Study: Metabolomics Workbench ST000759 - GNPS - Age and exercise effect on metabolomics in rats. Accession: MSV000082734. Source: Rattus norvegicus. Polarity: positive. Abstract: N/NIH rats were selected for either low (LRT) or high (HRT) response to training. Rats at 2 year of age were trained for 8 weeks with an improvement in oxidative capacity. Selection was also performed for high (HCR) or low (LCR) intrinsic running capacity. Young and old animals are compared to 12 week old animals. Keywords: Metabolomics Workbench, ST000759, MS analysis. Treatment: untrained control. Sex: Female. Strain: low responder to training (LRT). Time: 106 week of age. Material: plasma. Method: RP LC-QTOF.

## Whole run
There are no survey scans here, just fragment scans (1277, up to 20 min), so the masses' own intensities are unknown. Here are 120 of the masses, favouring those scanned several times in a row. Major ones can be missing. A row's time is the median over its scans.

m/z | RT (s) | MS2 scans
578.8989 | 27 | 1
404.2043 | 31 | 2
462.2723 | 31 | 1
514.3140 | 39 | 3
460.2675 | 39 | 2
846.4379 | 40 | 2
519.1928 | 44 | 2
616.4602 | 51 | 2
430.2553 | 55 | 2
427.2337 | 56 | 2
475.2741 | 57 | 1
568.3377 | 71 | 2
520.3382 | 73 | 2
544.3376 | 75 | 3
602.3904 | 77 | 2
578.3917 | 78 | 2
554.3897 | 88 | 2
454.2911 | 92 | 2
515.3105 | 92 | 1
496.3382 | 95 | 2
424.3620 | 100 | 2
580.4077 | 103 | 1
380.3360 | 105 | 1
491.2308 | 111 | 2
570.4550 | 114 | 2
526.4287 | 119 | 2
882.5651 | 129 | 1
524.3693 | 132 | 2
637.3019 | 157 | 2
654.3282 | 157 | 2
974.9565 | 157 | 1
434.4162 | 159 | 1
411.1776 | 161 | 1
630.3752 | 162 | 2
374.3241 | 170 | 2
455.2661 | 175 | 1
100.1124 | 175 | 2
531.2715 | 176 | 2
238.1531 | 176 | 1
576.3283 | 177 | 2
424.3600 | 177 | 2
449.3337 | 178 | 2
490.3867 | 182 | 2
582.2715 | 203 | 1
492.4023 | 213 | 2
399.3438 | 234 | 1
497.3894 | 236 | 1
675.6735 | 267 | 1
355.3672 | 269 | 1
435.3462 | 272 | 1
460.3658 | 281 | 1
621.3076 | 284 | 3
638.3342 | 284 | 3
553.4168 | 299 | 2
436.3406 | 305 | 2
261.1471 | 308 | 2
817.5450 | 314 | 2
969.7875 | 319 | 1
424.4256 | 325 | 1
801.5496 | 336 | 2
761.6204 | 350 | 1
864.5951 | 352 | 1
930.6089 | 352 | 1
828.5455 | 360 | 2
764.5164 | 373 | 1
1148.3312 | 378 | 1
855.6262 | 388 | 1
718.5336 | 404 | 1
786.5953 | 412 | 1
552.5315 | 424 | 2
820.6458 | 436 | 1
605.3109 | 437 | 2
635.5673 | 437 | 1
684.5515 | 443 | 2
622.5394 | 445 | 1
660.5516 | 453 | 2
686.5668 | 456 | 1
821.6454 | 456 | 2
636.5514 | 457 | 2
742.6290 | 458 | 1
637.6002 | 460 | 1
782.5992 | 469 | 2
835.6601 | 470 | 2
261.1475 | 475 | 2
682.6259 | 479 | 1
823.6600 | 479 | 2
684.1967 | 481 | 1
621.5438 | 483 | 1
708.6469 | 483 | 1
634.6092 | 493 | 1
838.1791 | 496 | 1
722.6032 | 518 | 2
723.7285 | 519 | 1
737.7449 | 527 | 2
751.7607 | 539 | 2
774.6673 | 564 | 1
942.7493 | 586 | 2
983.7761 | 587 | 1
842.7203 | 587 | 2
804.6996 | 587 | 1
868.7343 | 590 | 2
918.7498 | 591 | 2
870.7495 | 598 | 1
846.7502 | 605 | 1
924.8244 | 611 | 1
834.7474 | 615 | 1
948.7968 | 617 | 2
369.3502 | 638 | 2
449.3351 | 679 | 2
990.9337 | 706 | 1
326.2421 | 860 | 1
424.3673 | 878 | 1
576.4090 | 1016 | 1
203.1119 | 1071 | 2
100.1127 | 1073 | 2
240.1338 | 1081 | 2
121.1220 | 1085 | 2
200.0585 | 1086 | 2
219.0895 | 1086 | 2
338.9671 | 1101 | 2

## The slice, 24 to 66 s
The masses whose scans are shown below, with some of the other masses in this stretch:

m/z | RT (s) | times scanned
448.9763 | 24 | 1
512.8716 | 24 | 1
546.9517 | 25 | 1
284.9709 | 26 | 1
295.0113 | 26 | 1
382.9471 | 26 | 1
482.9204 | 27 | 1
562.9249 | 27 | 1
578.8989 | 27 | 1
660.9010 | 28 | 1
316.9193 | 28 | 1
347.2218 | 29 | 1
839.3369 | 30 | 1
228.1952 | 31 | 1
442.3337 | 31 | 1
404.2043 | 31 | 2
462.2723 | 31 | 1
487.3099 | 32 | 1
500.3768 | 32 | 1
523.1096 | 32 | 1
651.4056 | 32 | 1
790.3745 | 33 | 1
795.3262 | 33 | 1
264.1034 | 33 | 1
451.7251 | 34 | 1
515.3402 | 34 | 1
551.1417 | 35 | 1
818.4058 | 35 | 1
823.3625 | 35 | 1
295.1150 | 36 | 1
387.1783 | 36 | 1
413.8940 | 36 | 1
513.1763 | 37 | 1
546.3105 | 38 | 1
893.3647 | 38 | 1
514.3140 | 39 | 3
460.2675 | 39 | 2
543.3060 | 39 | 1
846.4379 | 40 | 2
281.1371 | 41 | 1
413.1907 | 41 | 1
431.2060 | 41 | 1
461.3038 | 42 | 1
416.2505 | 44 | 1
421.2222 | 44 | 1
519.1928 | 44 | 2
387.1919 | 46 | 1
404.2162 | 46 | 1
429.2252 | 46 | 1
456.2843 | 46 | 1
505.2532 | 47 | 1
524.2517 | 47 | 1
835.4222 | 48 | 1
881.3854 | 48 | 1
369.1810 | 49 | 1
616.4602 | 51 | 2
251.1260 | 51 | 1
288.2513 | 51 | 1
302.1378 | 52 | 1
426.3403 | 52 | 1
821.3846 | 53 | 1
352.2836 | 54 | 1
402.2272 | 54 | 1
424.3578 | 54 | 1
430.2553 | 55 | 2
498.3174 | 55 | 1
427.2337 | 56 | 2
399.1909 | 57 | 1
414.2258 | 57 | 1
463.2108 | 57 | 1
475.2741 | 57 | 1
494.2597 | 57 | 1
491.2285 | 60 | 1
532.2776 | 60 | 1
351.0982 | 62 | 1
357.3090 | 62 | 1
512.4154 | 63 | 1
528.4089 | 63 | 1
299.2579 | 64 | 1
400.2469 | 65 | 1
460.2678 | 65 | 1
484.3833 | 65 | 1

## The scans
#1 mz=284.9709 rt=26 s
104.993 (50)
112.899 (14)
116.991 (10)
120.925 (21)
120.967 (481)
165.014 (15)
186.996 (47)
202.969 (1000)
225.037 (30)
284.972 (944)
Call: Reads as inorganic or metal-containing ion. Estimated probability 0.80.

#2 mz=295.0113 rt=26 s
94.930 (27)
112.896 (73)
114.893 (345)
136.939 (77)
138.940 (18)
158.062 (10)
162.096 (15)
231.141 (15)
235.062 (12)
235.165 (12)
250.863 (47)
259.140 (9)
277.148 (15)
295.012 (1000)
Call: Reads as inorganic or metal-containing ion. Estimated probability 0.80.

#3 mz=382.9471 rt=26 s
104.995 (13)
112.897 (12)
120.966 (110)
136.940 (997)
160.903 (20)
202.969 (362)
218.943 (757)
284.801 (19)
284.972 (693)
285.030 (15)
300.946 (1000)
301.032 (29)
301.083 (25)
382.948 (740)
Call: Reads as inorganic or metal-containing ion. Estimated probability 0.80.

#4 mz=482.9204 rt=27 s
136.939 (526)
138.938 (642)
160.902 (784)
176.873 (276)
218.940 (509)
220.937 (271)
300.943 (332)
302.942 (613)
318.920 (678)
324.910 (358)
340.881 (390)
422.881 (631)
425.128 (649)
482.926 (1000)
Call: Reads as inorganic or metal-containing ion. A better scan would help confirm this. Estimated probability 0.74.

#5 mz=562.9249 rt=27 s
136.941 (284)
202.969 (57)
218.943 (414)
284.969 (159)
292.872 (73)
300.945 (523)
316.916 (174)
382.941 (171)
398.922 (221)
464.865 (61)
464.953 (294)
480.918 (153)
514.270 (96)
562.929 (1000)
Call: Reads as inorganic or metal-containing ion. Estimated probability 0.80.

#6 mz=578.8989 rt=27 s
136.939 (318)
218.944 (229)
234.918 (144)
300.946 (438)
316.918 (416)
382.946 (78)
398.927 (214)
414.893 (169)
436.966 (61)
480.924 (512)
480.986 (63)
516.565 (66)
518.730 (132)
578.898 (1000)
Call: Reads as inorganic or metal-containing ion. Estimated probability 0.80.

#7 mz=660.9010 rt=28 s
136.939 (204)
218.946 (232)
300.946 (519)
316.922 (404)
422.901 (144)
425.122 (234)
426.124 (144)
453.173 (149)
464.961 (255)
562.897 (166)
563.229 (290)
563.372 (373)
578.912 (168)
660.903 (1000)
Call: Reads as inorganic or metal-containing ion. A better scan would help confirm this. Estimated probability 0.75.

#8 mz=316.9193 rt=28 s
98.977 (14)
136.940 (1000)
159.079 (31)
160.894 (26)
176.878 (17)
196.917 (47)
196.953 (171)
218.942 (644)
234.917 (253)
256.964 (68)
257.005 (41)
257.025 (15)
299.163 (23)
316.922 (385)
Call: Likely salt cluster ion: C4H9O8PNaK2+. Estimated probability 0.97.

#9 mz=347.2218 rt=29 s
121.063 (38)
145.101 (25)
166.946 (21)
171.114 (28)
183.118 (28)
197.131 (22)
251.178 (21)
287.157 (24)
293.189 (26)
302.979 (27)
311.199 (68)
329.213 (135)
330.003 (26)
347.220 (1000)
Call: Ion formula C21H31O4+; adduct and structure open.

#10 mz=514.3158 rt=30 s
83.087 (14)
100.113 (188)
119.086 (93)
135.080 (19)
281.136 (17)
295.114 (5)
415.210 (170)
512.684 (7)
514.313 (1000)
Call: Small ions: 119.086 C9H11+, 100.113 C6H14N+. Tentative formulas, best first: C30H44NO6+ 0.09. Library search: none.

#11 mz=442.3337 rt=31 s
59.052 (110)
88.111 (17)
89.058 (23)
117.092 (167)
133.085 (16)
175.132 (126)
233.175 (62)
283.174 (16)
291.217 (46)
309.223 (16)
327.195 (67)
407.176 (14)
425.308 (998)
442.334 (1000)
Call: Tentative formulas, best first: C25H48NO3S+ 0.37. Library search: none.

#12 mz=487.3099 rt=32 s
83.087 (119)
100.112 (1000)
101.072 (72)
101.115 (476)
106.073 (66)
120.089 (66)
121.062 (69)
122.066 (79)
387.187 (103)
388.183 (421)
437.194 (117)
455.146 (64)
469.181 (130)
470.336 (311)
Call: Small ions: 101.072 C4H9N2O+, 100.112 C6H14N+, 83.087 C6H11+. No formula scored well. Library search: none.

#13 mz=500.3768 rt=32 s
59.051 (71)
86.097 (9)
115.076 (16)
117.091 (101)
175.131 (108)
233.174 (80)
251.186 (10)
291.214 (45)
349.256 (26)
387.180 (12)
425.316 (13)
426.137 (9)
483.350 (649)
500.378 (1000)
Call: Ion formula C24H54NO9+; adduct and structure open. A better scan would help confirm this.

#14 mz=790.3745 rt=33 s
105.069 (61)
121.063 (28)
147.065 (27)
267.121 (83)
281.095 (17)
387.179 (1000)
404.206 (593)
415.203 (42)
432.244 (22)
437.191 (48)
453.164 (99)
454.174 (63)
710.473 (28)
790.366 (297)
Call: Tentative composition C44H56NO12+. Another ion of the same compound would help confirm this. Estimated probability 0.72.
Peak formulas, by exact mass: 105.069 C8H9+ | 387.179 C22H27O6+ | 404.206 C22H30NO6+ | 454.174 C21H28NO10+

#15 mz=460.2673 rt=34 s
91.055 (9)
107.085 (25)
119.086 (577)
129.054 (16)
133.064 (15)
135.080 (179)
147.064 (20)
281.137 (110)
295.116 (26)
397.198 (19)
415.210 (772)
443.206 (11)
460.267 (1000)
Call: Tentative composition C26H38NO6+. Estimated probability 0.59.
Peak formulas, by exact mass: 119.086 C9H11+ | 135.080 C9H11O+ | 415.210 C24H31O6+ (C2H7N lost) | 460.267 C26H38NO6+ (precursor)

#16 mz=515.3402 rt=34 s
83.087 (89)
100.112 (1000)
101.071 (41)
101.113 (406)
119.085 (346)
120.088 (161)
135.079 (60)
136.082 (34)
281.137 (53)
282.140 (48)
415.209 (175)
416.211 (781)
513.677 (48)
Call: Small ions: 100.112 C6H14N+, 83.087 C6H11+. No formula scored well. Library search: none.

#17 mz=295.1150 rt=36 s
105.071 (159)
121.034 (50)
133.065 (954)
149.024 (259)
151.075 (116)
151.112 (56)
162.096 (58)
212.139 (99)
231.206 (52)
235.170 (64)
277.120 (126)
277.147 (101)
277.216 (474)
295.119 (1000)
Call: Likely formula C15H18O6 ([M+H]+, ion C15H19O6+). A better scan would help confirm this. Estimated probability 0.72.
Peak formulas, by exact mass: 105.071 C8H9+ | 133.065 C9H9O+ | 149.024 C8H5O3+ | 151.075 C9H11O2+ | 151.112 C10H15O+ | 295.119 C15H19O6+ (precursor)

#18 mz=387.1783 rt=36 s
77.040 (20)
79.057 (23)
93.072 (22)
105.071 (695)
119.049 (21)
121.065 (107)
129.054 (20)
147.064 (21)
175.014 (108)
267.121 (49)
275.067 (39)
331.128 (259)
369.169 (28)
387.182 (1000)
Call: Tentatively Cc1ccc(C2OC3COC(c4ccc(C)cc4)OC3C(C(O)CO)O2)cc1 (C22H26O6, [M+H]+). Estimated probability 0.51.
Peak formulas, by exact mass: 105.071 C8H9+ | 121.065 C8H9O+ | 369.169 C22H25O5+ (H2O lost) | 387.182 C22H27O6+ (precursor)
Structure candidates for C22H26O6 [M+H]+, most likely first: 51% Cc1ccc(C2OC3COC(c4ccc(C)cc4)OC3C(C(O)CO)O2)cc1 | 5% Cc1ccc(C2OCC(C(O)C(O)C3COC(c4ccc(C)cc4)O3)O2)cc1 | 44% other

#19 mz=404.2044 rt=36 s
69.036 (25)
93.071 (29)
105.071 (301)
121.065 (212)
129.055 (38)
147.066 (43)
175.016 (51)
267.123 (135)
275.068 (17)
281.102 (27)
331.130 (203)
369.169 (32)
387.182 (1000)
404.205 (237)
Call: Appears at about the same time as scan 18, and together they fit one molecule, C22H26O6, as [M+H]+ there and [M+NH4]+ here. That would make the ion C22H30NO6+.
Peak formulas, by exact mass: 105.071 C8H9+ | 121.065 C8H9O+ | 147.066 C6H11O4+ | 267.123 C14H19O5+ | 387.182 C22H27O6+ (NH3 lost) | 404.205 C22H30NO6+ (precursor)
Structure candidates for C22H26O6 [M+NH4]+, most likely first: 46% Cc1ccc(C2OC3COC(c4ccc(C)cc4)OC3C(C(O)CO)O2)cc1 | 54% other

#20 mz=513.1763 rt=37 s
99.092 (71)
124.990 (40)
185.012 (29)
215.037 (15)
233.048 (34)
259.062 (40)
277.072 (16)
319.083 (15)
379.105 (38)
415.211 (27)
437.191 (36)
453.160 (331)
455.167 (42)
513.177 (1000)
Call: Losses from the precursor: C2H4O2 to 453.160. Small ions: 99.092 C5H11N2+. No formula scored well. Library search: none.

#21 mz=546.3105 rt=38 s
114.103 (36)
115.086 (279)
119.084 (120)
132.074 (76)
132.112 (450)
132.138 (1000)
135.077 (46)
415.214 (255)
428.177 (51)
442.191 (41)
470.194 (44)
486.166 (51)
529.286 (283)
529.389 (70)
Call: Losses from the precursor: NH3 to 529.286. Small ions: 132.138 C7H18NO+, 132.112 C5H14N3O+, 115.086 C5H11N2O+. No formula scored well. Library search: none.

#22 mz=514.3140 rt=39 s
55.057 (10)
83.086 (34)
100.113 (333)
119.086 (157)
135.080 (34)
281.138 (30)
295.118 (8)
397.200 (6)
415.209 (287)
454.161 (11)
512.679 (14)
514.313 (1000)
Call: Tentative formulas, best first: C30H44NO6+ 0.61. Under C30H44NO6+: assigned ions: 415.209 C24H31O6+, 281.138 C15H21O5+, 135.080 C9H11O+, 119.086 C9H11+, 100.113 C6H14N+, 83.086 C6H11+. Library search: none.

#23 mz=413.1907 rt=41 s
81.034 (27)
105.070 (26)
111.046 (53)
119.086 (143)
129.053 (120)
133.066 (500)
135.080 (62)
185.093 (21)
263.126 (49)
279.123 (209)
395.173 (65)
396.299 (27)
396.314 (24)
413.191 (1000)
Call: Small ions: 119.086 C9H11+, 105.070 C8H9+. No formula scored well. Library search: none.

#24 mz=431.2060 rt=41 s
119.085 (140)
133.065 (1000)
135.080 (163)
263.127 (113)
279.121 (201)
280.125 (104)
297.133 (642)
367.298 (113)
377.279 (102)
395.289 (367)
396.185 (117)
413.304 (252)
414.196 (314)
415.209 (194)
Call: Tentative composition C24H31O7+. A better scan would help confirm this. Estimated probability 0.57.
Peak formulas, by exact mass: 119.085 C9H11+ | 133.065 C9H9O+ | 135.080 C9H11O+ | 263.127 C15H19O4+ | 280.125 C22H16+• | 297.133 C15H21O6+

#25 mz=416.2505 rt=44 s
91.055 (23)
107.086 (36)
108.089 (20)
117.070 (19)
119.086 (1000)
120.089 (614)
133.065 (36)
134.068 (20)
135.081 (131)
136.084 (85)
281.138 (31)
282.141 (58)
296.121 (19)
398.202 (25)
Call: Tentative composition C23H34N3O4+. This spectrum alone may not be enough to confirm it. Estimated probability 0.58.
Peak formulas, by exact mass: 119.086 C9H11+ | 135.081 C9H11O+
Structure candidates for C23H30N2O4 [M+NH4]+, most likely first: 5% CC(C)COC(=O)Nc1ccc(Cc2ccc(NC(=O)OCC(C)C)cc2)cc1 | 5% CC(C)(C)OC(=O)Nc1ccc(Cc2ccc(NC(=O)OC(C)(C)C)cc2)cc1 | 3% CCC(C)OC(=O)Nc1ccc(Cc2ccc(NC(=O)OC(C)CC)cc2)cc1 | 3% CCCCOC(=O)Nc1ccc(Cc2ccc(NC(=O)OCCCC)cc2)cc1 | 84% other

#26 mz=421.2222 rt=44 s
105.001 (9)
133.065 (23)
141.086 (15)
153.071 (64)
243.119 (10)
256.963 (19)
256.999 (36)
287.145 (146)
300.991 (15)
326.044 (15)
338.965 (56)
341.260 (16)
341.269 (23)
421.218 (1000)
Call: Losses from the precursor: SO3 to 341.269, HPO3 to 341.260. No formula scored well. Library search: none.

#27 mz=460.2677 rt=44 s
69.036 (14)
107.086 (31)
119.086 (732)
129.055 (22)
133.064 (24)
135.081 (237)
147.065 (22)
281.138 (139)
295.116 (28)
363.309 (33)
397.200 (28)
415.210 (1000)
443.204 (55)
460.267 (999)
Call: Tentative composition C26H38NO6+. Estimated probability 0.59.
Peak formulas, by exact mass: 119.086 C9H11+ | 135.081 C9H11O+ | 281.138 C15H21O5+ | 415.210 C24H31O6+ (C2H7N lost) | 460.267 C26H38NO6+ (precursor)

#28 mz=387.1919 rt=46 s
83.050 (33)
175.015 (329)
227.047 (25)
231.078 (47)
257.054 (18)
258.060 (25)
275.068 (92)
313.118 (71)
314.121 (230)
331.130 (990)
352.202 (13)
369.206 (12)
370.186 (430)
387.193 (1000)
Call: Tentative composition C21H27N2O5+. A better scan would help confirm this. Estimated probability 0.53.
Peak formulas, by exact mass: 231.078 C12H11N2O3+ | 275.068 C13H11N2O5+ | 313.118 C17H17N2O4+ (C4H10O lost) | 331.130 C17H19N2O5+ (C4H8 lost) | 387.193 C21H27N2O5+ (precursor)

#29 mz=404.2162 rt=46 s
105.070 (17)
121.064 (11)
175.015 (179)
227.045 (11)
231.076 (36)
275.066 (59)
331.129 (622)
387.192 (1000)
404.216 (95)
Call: Reads as metal adduct ion. Estimated probability 0.57.

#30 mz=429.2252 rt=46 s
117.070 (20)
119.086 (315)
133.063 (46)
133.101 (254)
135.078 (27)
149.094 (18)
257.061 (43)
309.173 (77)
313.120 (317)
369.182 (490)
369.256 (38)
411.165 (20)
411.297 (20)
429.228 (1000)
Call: Small ions: 133.101 C10H13+, 119.086 C9H11+. Tentative formulas, best first: C26H29N4O2+ 0.22. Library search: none.

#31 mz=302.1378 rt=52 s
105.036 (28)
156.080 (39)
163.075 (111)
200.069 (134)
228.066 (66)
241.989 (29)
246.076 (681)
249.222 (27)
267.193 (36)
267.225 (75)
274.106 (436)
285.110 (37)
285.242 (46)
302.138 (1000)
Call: Losses from the precursor: C4H8 to 246.076. Tentative formulas, best first: C17H20NO4+ 0.81. Under C17H20NO4+: fragments: 274.106 C15H16NO4+, 246.076 C13H12NO4+, 228.066 C13H10NO3+, 163.075 C10H11O2+. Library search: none.

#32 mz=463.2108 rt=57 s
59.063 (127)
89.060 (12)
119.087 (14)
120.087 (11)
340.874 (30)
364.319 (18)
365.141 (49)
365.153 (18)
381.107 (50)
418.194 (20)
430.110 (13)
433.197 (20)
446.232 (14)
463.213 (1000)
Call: Losses from the precursor: CH3NO to 418.194. Small ions: 89.060 C4H9O2+. No formula scored well. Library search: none.

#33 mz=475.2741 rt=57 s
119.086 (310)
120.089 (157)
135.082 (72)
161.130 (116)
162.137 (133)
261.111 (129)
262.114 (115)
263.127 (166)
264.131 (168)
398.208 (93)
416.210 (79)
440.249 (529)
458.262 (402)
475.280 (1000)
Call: Small ions: 135.082 C9H11O+, 119.086 C9H11+. No formula scored well. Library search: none.

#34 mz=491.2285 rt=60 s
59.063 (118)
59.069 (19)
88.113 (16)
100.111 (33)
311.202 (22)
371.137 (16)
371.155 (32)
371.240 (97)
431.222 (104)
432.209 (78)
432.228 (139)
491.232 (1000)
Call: Small ions: 100.111 C6H14N+, 88.113 C5H14N+. No formula scored well. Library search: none.

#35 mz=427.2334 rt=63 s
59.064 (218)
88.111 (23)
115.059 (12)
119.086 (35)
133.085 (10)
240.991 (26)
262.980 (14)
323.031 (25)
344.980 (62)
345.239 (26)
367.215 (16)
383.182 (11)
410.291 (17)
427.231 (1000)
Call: Small ions: 119.086 C9H11+, 88.111 C5H14N+. No formula scored well. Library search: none.

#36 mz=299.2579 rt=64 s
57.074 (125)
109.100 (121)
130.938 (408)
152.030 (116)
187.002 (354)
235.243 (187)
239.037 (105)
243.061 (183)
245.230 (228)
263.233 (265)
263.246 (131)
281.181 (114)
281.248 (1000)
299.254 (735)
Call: Losses from the precursor: 3 H2O to 245.230, CH2O2 + H2O to 235.243. No formula scored well. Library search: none.

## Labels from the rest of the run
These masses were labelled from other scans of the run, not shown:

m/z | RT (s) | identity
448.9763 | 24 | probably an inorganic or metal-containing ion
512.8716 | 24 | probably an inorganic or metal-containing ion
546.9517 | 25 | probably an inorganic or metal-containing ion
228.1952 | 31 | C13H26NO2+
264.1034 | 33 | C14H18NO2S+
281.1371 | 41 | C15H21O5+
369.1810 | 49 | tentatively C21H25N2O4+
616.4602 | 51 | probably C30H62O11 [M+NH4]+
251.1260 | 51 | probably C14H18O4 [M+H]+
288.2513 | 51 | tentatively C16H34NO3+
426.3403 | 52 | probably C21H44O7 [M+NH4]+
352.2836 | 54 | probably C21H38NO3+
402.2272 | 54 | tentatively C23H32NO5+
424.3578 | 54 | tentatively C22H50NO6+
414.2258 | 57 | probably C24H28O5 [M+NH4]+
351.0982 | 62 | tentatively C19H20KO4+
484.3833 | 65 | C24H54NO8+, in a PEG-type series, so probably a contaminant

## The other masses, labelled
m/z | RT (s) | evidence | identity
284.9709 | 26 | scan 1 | probably an inorganic or metal-containing ion
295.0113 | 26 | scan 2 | probably an inorganic or metal-containing ion
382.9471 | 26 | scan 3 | probably an inorganic or metal-containing ion
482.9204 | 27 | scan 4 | probably an inorganic or metal-containing ion
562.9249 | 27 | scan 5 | probably an inorganic or metal-containing ion
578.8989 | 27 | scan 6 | probably an inorganic or metal-containing ion
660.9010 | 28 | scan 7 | probably an inorganic or metal-containing ion
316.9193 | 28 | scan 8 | probably a salt cluster ion
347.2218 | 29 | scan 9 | probably C21H31O4+
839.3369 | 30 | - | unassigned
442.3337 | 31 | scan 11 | unassigned
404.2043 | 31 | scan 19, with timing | probably [M+NH4]+ of the molecule that gives 387.1783 (C22H26O6)
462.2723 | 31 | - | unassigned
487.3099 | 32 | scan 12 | unassigned
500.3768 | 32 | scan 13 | probably C24H54NO9+
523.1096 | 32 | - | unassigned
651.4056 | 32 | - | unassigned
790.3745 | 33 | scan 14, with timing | probably [2M+NH4]+ of the molecule that gives 387.1783 (C22H26O6)
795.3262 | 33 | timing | probably [2M+Na]+ of the molecule that gives 387.1783 (C22H26O6)
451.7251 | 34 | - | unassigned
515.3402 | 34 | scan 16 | unassigned
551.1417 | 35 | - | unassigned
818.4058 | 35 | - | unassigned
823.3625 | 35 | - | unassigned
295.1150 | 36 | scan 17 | probably C15H18O6 [M+H]+
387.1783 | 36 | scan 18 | tentatively Cc1ccc(C2OC3COC(c4ccc(C)cc4)OC3C(C(O)CO)O2)cc1, C22H26O6 [M+H]+
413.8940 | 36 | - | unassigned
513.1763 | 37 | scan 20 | unassigned
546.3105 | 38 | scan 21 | unassigned
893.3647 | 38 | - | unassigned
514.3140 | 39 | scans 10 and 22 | unassigned
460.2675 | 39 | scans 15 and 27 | tentatively C26H38NO6+
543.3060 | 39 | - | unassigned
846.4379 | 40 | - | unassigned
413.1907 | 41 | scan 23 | unassigned
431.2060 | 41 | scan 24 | tentatively C24H31O7+
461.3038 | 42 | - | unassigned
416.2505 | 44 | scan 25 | tentatively C23H34N3O4+
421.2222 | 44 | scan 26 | unassigned
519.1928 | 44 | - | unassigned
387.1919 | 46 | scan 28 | tentatively C21H27N2O5+
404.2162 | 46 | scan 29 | probably a metal adduct ion
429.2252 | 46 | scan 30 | unassigned
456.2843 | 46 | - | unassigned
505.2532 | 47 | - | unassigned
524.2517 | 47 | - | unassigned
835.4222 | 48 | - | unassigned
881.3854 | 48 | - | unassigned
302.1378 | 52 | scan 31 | unassigned
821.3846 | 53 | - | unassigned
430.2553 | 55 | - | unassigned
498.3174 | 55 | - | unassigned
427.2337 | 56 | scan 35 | unassigned
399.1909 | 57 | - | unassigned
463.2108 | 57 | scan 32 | unassigned
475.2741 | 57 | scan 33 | unassigned
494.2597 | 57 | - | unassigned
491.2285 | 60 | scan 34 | unassigned
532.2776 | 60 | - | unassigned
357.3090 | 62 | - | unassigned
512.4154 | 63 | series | likely an ethoxylated polymer, one of a series with steps of C2H4O
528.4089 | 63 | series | likely an ethoxylated polymer, one of a series with steps of C2H4O
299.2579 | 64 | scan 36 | unassigned
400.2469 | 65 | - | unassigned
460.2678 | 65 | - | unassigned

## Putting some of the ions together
- At 36 s, 4 masses probably come from one molecule, tentatively Cc1ccc(C2OC3COC(c4ccc(C)cc4)OC3C(C(O)CO)O2)cc1 (C22H26O6): 387.1783 [M+H]+, 404.2043 [M+NH4]+, 795.3262 [2M+Na]+ and 790.3745 [2M+NH4]+.